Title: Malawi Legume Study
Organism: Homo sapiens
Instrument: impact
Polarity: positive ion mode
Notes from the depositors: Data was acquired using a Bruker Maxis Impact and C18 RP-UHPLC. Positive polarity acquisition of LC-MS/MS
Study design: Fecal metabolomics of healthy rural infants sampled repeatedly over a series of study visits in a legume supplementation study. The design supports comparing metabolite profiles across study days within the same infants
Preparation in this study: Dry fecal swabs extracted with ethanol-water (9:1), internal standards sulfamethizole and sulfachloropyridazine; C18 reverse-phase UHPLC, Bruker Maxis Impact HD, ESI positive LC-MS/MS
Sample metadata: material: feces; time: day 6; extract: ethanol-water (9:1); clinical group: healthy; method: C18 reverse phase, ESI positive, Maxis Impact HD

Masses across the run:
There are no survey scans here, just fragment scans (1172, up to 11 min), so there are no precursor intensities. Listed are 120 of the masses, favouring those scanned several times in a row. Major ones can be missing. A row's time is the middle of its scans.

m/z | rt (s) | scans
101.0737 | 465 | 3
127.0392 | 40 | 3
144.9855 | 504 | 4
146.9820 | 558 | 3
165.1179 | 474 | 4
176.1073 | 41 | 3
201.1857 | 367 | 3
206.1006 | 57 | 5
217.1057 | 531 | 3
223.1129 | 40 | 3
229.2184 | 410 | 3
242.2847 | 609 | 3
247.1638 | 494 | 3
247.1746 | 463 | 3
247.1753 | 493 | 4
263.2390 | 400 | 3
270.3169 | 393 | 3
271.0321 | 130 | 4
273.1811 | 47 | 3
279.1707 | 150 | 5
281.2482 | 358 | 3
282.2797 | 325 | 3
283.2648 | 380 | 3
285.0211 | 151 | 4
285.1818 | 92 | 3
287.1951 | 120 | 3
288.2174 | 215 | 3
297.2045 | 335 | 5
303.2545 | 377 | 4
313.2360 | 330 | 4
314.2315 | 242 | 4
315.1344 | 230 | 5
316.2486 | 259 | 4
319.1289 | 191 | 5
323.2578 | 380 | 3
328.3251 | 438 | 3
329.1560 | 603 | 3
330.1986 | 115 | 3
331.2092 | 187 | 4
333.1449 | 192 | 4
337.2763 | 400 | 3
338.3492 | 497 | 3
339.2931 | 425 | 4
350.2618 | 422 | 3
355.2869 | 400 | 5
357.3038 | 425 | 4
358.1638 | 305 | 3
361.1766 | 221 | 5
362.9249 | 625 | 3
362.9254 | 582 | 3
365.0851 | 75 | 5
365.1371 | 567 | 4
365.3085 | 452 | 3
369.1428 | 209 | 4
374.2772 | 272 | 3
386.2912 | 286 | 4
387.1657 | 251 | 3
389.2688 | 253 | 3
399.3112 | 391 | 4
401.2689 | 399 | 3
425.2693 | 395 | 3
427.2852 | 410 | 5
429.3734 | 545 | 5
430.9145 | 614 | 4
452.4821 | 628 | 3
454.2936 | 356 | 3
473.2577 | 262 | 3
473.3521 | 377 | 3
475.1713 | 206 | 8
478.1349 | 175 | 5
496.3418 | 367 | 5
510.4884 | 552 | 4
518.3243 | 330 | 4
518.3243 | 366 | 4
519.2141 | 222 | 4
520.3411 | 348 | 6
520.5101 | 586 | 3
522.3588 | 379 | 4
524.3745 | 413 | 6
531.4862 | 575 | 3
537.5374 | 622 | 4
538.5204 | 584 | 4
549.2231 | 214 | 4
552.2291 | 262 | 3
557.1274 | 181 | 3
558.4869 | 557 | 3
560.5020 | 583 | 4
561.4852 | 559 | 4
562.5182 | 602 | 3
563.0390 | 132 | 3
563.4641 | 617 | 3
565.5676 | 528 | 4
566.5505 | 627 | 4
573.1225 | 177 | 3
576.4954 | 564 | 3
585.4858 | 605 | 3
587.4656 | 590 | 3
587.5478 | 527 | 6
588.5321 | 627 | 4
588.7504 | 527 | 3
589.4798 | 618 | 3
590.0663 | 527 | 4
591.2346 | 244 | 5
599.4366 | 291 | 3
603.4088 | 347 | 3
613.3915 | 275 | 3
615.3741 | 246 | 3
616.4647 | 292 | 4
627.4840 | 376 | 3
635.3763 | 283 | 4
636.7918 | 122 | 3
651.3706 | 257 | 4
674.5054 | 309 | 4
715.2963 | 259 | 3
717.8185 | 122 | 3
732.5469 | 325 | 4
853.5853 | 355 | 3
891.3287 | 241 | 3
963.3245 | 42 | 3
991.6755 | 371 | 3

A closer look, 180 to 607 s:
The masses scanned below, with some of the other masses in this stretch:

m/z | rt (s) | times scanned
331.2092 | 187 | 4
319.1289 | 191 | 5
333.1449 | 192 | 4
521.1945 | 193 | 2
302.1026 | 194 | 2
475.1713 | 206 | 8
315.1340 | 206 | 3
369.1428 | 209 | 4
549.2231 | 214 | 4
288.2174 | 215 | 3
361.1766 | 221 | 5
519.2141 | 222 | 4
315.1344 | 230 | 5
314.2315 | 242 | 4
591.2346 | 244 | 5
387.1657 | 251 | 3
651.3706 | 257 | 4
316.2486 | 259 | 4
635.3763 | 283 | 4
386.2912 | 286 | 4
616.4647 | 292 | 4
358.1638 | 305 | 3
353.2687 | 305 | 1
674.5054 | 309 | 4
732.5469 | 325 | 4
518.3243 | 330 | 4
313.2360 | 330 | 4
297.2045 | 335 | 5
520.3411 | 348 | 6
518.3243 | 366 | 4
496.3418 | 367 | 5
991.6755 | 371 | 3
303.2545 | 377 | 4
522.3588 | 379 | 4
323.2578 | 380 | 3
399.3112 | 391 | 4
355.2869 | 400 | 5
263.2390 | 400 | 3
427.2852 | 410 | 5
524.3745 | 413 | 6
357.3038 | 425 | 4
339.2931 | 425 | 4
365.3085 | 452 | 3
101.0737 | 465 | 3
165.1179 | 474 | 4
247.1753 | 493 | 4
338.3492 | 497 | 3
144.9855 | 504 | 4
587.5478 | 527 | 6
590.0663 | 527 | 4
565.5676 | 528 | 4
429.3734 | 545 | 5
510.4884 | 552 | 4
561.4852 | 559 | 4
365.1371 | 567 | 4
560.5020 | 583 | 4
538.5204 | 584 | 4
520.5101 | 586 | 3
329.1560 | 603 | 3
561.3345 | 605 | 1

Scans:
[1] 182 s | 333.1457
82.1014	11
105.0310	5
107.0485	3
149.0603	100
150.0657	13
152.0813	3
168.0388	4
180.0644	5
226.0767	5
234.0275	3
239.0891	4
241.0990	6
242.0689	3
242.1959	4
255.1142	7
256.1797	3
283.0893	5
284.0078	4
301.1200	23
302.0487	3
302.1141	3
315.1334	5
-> Best ion formula, uncertain: C17H21N2O5+. A better scan would help confirm this.
Fragment ions: 149.0603 C9H9O2+; 180.0644 C9H10NO3+; 241.0990 C14H13N2O2+; 255.1142 C15H15N2O2+; 301.1200 C16H17N2O4+; 315.1334 C17H19N2O4+

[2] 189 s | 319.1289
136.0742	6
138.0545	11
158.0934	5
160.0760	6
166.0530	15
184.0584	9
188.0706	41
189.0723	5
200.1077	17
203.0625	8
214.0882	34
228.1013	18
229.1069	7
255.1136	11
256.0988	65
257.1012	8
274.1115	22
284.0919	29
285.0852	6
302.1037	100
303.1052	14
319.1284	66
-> Composition C16H19N2O5+; not identified further.
Fragment ions: 138.0545 C7H8NO2+; 160.0760 C10H10NO+; 188.0706 C11H10NO2+; 200.1077 C13H14NO+; 214.0882 C13H12NO2+; 228.1013 C14H14NO2+; 255.1136 C15H15N2O2+; 256.0988 C15H14NO3+; 284.0919 C16H14NO4+; 285.0852 C15H13N2O4+; 302.1037 C16H16NO5+; 319.1284 C16H19N2O5+ (precursor)

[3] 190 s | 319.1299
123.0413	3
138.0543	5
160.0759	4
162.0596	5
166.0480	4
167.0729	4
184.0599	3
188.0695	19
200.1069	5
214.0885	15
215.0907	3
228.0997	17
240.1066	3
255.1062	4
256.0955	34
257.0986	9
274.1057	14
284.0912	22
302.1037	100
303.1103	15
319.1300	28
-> Composition C16H19N2O5+; not identified further.
Fragment ions: 138.0543 C7H8NO2+; 160.0759 C10H10NO+; 188.0695 C11H10NO2+; 200.1069 C13H14NO+; 256.0955 C15H14NO3+; 274.1057 C15H16NO4+; 284.0912 C16H14NO4+; 302.1037 C16H16NO5+; 319.1300 C16H19N2O5+ (precursor)

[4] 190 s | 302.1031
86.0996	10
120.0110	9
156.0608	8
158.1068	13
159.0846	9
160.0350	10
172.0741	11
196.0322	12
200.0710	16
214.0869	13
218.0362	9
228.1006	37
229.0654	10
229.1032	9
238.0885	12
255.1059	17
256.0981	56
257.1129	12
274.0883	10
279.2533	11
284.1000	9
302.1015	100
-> Best ion formula, uncertain: C16H16NO5+.

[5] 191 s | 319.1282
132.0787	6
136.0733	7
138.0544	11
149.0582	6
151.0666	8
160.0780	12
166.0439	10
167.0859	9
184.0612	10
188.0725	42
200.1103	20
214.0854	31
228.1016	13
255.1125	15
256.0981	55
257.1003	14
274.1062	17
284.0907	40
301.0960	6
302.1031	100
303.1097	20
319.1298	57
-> Composition C16H19N2O5+; not identified further.
Fragment ions: 138.0544 C7H8NO2+; 167.0859 C13H11+; 184.0612 C8H10NO4+; 214.0854 C13H12NO2+; 228.1016 C14H14NO2+; 255.1125 C15H15N2O2+; 256.0981 C15H14NO3+; 274.1062 C15H16NO4+; 284.0907 C16H14NO4+; 302.1031 C16H16NO5+; 319.1298 C16H19N2O5+ (precursor)

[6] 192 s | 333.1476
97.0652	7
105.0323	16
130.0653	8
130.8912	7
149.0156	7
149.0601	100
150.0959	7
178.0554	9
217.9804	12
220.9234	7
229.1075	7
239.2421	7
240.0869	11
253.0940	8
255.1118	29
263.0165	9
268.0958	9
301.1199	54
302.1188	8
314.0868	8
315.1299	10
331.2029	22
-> Ion C17H21N2O5+, likely [M+H]+ of C17H20N2O5; structure open. A better scan would help confirm this.
Fragment ions: 97.0652 C6H9O+; 105.0323 C7H5O+; 130.0653 C9H8N+; 149.0601 C9H9O2+; 229.1075 C11H17O5+; 240.0869 C11H14NO5+; 255.1118 C15H15N2O2+; 268.0958 C16H14NO3+; 301.1199 C16H17N2O4+

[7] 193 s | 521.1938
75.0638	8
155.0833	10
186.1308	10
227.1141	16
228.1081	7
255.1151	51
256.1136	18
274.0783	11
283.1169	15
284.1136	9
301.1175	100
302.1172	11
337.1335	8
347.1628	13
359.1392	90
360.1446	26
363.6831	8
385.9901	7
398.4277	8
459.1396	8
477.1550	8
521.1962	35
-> Neutral losses: C6H10O5 to 359.1392.

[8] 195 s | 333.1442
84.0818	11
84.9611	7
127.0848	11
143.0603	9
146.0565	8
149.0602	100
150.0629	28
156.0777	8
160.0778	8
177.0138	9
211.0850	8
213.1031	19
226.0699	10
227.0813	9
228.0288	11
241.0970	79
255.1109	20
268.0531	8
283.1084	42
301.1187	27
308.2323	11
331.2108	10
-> Ion C17H21N2O5+, likely [M+H]+ of C17H20N2O5; structure open. A better scan would help confirm this.
Fragment ions: 84.0818 C5H10N+; 143.0603 C9H7N2+; 149.0602 C9H9O2+; 211.0850 C13H11N2O+; 213.1031 C13H13N2O+; 226.0699 C10H12NO5+; 227.0813 C13H11N2O2+; 241.0970 C14H13N2O2+; 283.1084 C16H15N2O3+; 301.1187 C16H17N2O4+

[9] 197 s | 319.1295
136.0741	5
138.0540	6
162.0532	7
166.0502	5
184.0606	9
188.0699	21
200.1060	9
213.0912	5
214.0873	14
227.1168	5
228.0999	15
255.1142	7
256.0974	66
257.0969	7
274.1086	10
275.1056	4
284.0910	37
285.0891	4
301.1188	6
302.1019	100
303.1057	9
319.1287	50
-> Composition C16H19N2O5+; not identified further.
Fragment ions: 138.0540 C7H8NO2+; 166.0502 C8H8NO3+; 184.0606 C8H10NO4+; 188.0699 C11H10NO2+; 200.1060 C13H14NO+; 213.0912 C14H13O2+; 214.0873 C13H12NO2+; 227.1168 C14H15N2O+; 255.1142 C15H15N2O2+; 256.0974 C15H14NO3+; 274.1086 C15H16NO4+; 284.0910 C16H14NO4+; 285.0891 C15H13N2O4+; 301.1188 C16H17N2O4+; 302.1019 C16H16NO5+; 319.1287 C16H19N2O5+ (precursor)

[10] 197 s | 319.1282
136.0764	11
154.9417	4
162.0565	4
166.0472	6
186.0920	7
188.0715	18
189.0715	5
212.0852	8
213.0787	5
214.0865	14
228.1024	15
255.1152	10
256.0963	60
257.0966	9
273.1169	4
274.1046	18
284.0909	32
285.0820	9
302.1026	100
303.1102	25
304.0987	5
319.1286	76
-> Composition C16H19N2O5+; not identified further.
Fragment ions: 136.0764 C8H10NO+; 186.0920 C12H12NO+; 188.0715 C11H10NO2+; 189.0715 C15H9+; 214.0865 C13H12NO2+; 228.1024 C14H14NO2+; 255.1152 C15H15N2O2+; 256.0963 C15H14NO3+; 284.0909 C16H14NO4+; 302.1026 C16H16NO5+; 319.1286 C16H19N2O5+ (precursor)

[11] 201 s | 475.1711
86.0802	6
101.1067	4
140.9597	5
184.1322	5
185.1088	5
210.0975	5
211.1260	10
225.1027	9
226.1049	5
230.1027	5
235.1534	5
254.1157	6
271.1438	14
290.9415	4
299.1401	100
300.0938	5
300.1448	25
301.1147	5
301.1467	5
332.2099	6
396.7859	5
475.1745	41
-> Neutral losses: C6H8O6 to 299.1401.

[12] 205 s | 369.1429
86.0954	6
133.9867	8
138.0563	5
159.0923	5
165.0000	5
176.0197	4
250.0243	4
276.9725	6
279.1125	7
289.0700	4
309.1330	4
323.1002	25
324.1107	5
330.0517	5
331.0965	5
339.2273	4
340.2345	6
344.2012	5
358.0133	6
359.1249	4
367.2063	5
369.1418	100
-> Neutral losses: C2H6O to 323.1002. Fragments with one fitting formula: 86.0954 C5H12N+. Possible markers: 86.0954 (leucine or isoleucine immonium).

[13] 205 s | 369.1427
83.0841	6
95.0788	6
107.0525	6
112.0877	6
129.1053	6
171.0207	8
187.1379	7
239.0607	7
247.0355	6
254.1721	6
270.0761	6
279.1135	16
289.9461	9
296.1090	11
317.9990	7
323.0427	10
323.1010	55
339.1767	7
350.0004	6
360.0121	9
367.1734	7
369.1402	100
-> Neutral losses: C2H6O to 323.1010. Fragments with one fitting formula: 83.0841 C6H11+.

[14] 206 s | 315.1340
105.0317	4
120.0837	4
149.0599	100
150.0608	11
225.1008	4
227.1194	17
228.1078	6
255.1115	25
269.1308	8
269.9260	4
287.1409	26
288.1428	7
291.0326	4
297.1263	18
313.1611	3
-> Ion C17H19N2O4+, likely [M+H]+ of C17H18N2O4; structure open.
Fragment ions: 149.0599 C9H9O2+; 227.1194 C14H15N2O+; 255.1115 C15H15N2O2+; 269.1308 C16H17N2O2+; 287.1409 C16H19N2O3+

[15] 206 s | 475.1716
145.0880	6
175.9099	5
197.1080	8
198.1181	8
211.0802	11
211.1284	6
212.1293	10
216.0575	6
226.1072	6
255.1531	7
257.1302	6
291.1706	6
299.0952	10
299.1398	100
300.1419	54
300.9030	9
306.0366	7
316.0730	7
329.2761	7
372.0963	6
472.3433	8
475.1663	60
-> Candidate ion formulas, none certain: C23H27N2O9+, score 0.11. Neutral losses: C6H8O6 to 299.1398.

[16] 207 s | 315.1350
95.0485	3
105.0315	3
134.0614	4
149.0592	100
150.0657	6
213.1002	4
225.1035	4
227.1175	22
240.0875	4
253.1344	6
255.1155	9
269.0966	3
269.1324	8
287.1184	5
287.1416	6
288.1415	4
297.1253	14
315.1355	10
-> Ion C17H19N2O4+, likely [M+H]+ of C17H18N2O4; structure open.
Fragment ions: 149.0592 C9H9O2+; 227.1175 C14H15N2O+; 253.1344 C16H17N2O+; 287.1416 C16H19N2O3+; 297.1253 C17H17N2O3+; 315.1355 C17H19N2O4+ (precursor)

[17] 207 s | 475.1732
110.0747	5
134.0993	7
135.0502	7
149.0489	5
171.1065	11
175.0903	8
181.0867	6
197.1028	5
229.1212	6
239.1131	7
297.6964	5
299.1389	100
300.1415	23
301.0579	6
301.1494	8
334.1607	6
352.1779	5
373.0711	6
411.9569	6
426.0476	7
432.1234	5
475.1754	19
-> Neutral losses: C6H8O6 to 299.1389.

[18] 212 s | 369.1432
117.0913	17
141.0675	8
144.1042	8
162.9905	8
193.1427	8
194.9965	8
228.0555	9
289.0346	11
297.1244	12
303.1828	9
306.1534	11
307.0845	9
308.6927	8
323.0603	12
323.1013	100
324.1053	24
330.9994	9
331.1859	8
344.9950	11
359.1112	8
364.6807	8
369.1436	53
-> Best ion formula, uncertain: C18H22N2NaO5+. This ion alone may not settle the call.
Fragment ions: 117.0913 C6H13O2+; 297.1244 C17H17N2O3+; 323.1013 C16H16N2NaO4+; 369.1436 C18H22N2NaO5+ (precursor)

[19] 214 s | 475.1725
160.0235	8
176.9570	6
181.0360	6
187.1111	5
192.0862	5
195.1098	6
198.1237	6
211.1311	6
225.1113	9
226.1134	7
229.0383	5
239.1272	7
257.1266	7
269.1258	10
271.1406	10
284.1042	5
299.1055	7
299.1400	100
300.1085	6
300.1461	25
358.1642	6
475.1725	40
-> Neutral losses: C6H8O6 to 299.1400.

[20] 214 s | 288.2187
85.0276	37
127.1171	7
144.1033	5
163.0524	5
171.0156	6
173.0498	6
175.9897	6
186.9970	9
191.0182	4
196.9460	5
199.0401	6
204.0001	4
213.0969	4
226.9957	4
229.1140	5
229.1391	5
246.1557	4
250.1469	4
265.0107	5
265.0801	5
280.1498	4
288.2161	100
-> Composition C15H30NO4+; not identified further.

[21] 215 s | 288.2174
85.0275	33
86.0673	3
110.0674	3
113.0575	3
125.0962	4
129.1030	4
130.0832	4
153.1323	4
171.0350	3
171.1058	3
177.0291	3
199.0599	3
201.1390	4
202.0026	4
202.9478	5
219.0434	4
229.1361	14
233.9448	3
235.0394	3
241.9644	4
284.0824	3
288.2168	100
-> Best ion formula, uncertain: C15H30NO4+.

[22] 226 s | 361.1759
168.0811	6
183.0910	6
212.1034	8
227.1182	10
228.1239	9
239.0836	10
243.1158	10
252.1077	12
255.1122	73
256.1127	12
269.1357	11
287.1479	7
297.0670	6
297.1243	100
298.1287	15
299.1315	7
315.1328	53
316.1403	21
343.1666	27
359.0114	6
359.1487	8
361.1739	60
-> Ion C19H25N2O5+, likely [M+H]+ of C19H24N2O5; structure open.
Fragment ions: 168.0811 C12H10N+; 183.0910 C12H11N2+; 227.1182 C14H15N2O+; 228.1239 C11H18NO4+; 255.1122 C15H15N2O2+; 297.1243 C17H17N2O3+; 315.1328 C17H19N2O4+; 343.1666 C19H23N2O4+; 361.1739 C19H25N2O5+ (precursor)

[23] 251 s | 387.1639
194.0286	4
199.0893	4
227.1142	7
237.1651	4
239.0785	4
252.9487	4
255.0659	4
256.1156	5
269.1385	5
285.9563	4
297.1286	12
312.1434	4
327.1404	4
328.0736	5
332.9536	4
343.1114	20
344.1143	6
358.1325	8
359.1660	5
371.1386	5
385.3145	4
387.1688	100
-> Neutral losses: CO to 359.1660, C2H4O2 to 327.1404.

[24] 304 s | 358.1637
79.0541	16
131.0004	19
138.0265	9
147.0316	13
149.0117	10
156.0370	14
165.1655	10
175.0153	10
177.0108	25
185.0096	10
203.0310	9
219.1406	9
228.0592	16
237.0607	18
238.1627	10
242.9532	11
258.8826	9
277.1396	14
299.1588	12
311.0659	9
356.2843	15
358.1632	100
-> Fragments with one fitting formula: 79.0541 C6H7+.

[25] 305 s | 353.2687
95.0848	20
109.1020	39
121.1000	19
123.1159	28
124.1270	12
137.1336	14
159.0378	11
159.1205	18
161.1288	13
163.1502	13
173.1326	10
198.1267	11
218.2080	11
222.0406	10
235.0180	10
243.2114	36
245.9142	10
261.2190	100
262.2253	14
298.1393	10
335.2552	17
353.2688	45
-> Composition C21H37O4+; not identified further.

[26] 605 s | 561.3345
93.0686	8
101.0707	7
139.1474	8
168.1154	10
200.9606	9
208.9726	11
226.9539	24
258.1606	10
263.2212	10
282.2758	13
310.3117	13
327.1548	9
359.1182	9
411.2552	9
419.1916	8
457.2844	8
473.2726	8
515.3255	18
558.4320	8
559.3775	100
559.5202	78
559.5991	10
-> Neutral losses: CH2O2 to 515.3255. Fragments with one fitting formula: 139.1474 C10H19+, 101.0707 C4H9N2O+.

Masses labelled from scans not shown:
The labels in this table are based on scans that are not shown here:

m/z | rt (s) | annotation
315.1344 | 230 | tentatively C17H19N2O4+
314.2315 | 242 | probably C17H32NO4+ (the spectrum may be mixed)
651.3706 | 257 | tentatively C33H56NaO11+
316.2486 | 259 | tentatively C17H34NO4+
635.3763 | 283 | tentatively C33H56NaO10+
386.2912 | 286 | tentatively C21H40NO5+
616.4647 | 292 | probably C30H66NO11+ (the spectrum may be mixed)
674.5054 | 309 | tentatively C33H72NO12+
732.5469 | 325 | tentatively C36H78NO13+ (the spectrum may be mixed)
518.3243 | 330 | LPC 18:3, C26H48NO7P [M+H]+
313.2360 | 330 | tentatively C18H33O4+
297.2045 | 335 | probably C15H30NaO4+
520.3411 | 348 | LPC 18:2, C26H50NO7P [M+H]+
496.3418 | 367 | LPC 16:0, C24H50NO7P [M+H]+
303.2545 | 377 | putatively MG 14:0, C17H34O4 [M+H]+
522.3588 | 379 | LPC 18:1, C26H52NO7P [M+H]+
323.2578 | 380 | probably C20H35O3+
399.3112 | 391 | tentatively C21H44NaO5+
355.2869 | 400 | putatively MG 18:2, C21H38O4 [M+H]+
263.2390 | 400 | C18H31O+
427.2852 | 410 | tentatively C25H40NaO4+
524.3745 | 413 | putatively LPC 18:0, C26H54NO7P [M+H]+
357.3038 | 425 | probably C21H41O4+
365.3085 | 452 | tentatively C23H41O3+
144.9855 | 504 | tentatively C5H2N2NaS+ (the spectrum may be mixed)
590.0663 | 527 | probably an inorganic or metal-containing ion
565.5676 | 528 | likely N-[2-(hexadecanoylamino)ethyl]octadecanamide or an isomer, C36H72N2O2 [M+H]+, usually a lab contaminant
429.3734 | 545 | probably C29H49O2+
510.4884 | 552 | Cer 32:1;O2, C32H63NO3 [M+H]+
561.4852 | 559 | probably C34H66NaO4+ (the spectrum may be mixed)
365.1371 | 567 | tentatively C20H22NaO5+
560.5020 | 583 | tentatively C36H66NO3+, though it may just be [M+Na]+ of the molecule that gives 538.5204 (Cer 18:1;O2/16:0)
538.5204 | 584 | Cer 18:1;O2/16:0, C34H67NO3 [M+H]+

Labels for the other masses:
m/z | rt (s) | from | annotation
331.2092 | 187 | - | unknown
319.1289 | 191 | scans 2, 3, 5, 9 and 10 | C16H19N2O5+
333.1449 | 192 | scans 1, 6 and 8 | probably C17H20N2O5 [M+H]+
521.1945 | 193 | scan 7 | unknown
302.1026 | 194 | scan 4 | tentatively C16H16NO5+
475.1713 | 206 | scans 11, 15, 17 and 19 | unknown
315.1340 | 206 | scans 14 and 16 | probably C17H18N2O4 [M+H]+
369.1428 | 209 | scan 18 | tentatively C18H22N2NaO5+
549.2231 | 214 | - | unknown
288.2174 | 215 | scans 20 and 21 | probably C15H30NO4+
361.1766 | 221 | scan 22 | probably C19H24N2O5 [M+H]+
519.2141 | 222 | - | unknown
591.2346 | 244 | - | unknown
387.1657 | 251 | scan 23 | unknown
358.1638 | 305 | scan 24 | unknown
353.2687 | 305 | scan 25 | probably C21H37O4+
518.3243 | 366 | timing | probably [M+Na]+ of the molecule that gives 496.3418 (LPC 16:0)
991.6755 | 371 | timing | probably [2M+H]+ of the molecule that gives 496.3418 (LPC 16:0)
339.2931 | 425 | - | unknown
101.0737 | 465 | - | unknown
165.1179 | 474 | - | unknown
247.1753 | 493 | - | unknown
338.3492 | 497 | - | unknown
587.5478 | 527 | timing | probably [M+Na]+ of the molecule that gives 565.5676 (likely N-[2-(hexadecanoylamino)ethyl]octadecanamide or an isomer), usually a lab contaminant
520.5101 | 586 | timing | probably [M+H-H2O]+ of the molecule that gives 538.5204 (Cer 18:1;O2/16:0)
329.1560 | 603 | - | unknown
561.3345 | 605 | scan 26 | unknown

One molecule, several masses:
- At 367 s, 3 masses probably come from one molecule, LPC 16:0 (C24H50NO7P): 496.3418 [M+H]+, 518.3243 [M+Na]+ and 991.6755 [2M+H]+.
- At 528 s, 2 masses probably come from one molecule, likely N-[2-(hexadecanoylamino)ethyl]octadecanamide or an isomer (C36H72N2O2), usually a lab contaminant: 565.5676 [M+H]+ and 587.5478 [M+Na]+.
- At 584 s, 2 masses probably come from one molecule, Cer 18:1;O2/16:0 (C34H67NO3): 538.5204 [M+H]+ and 520.5101 [M+H-H2O]+.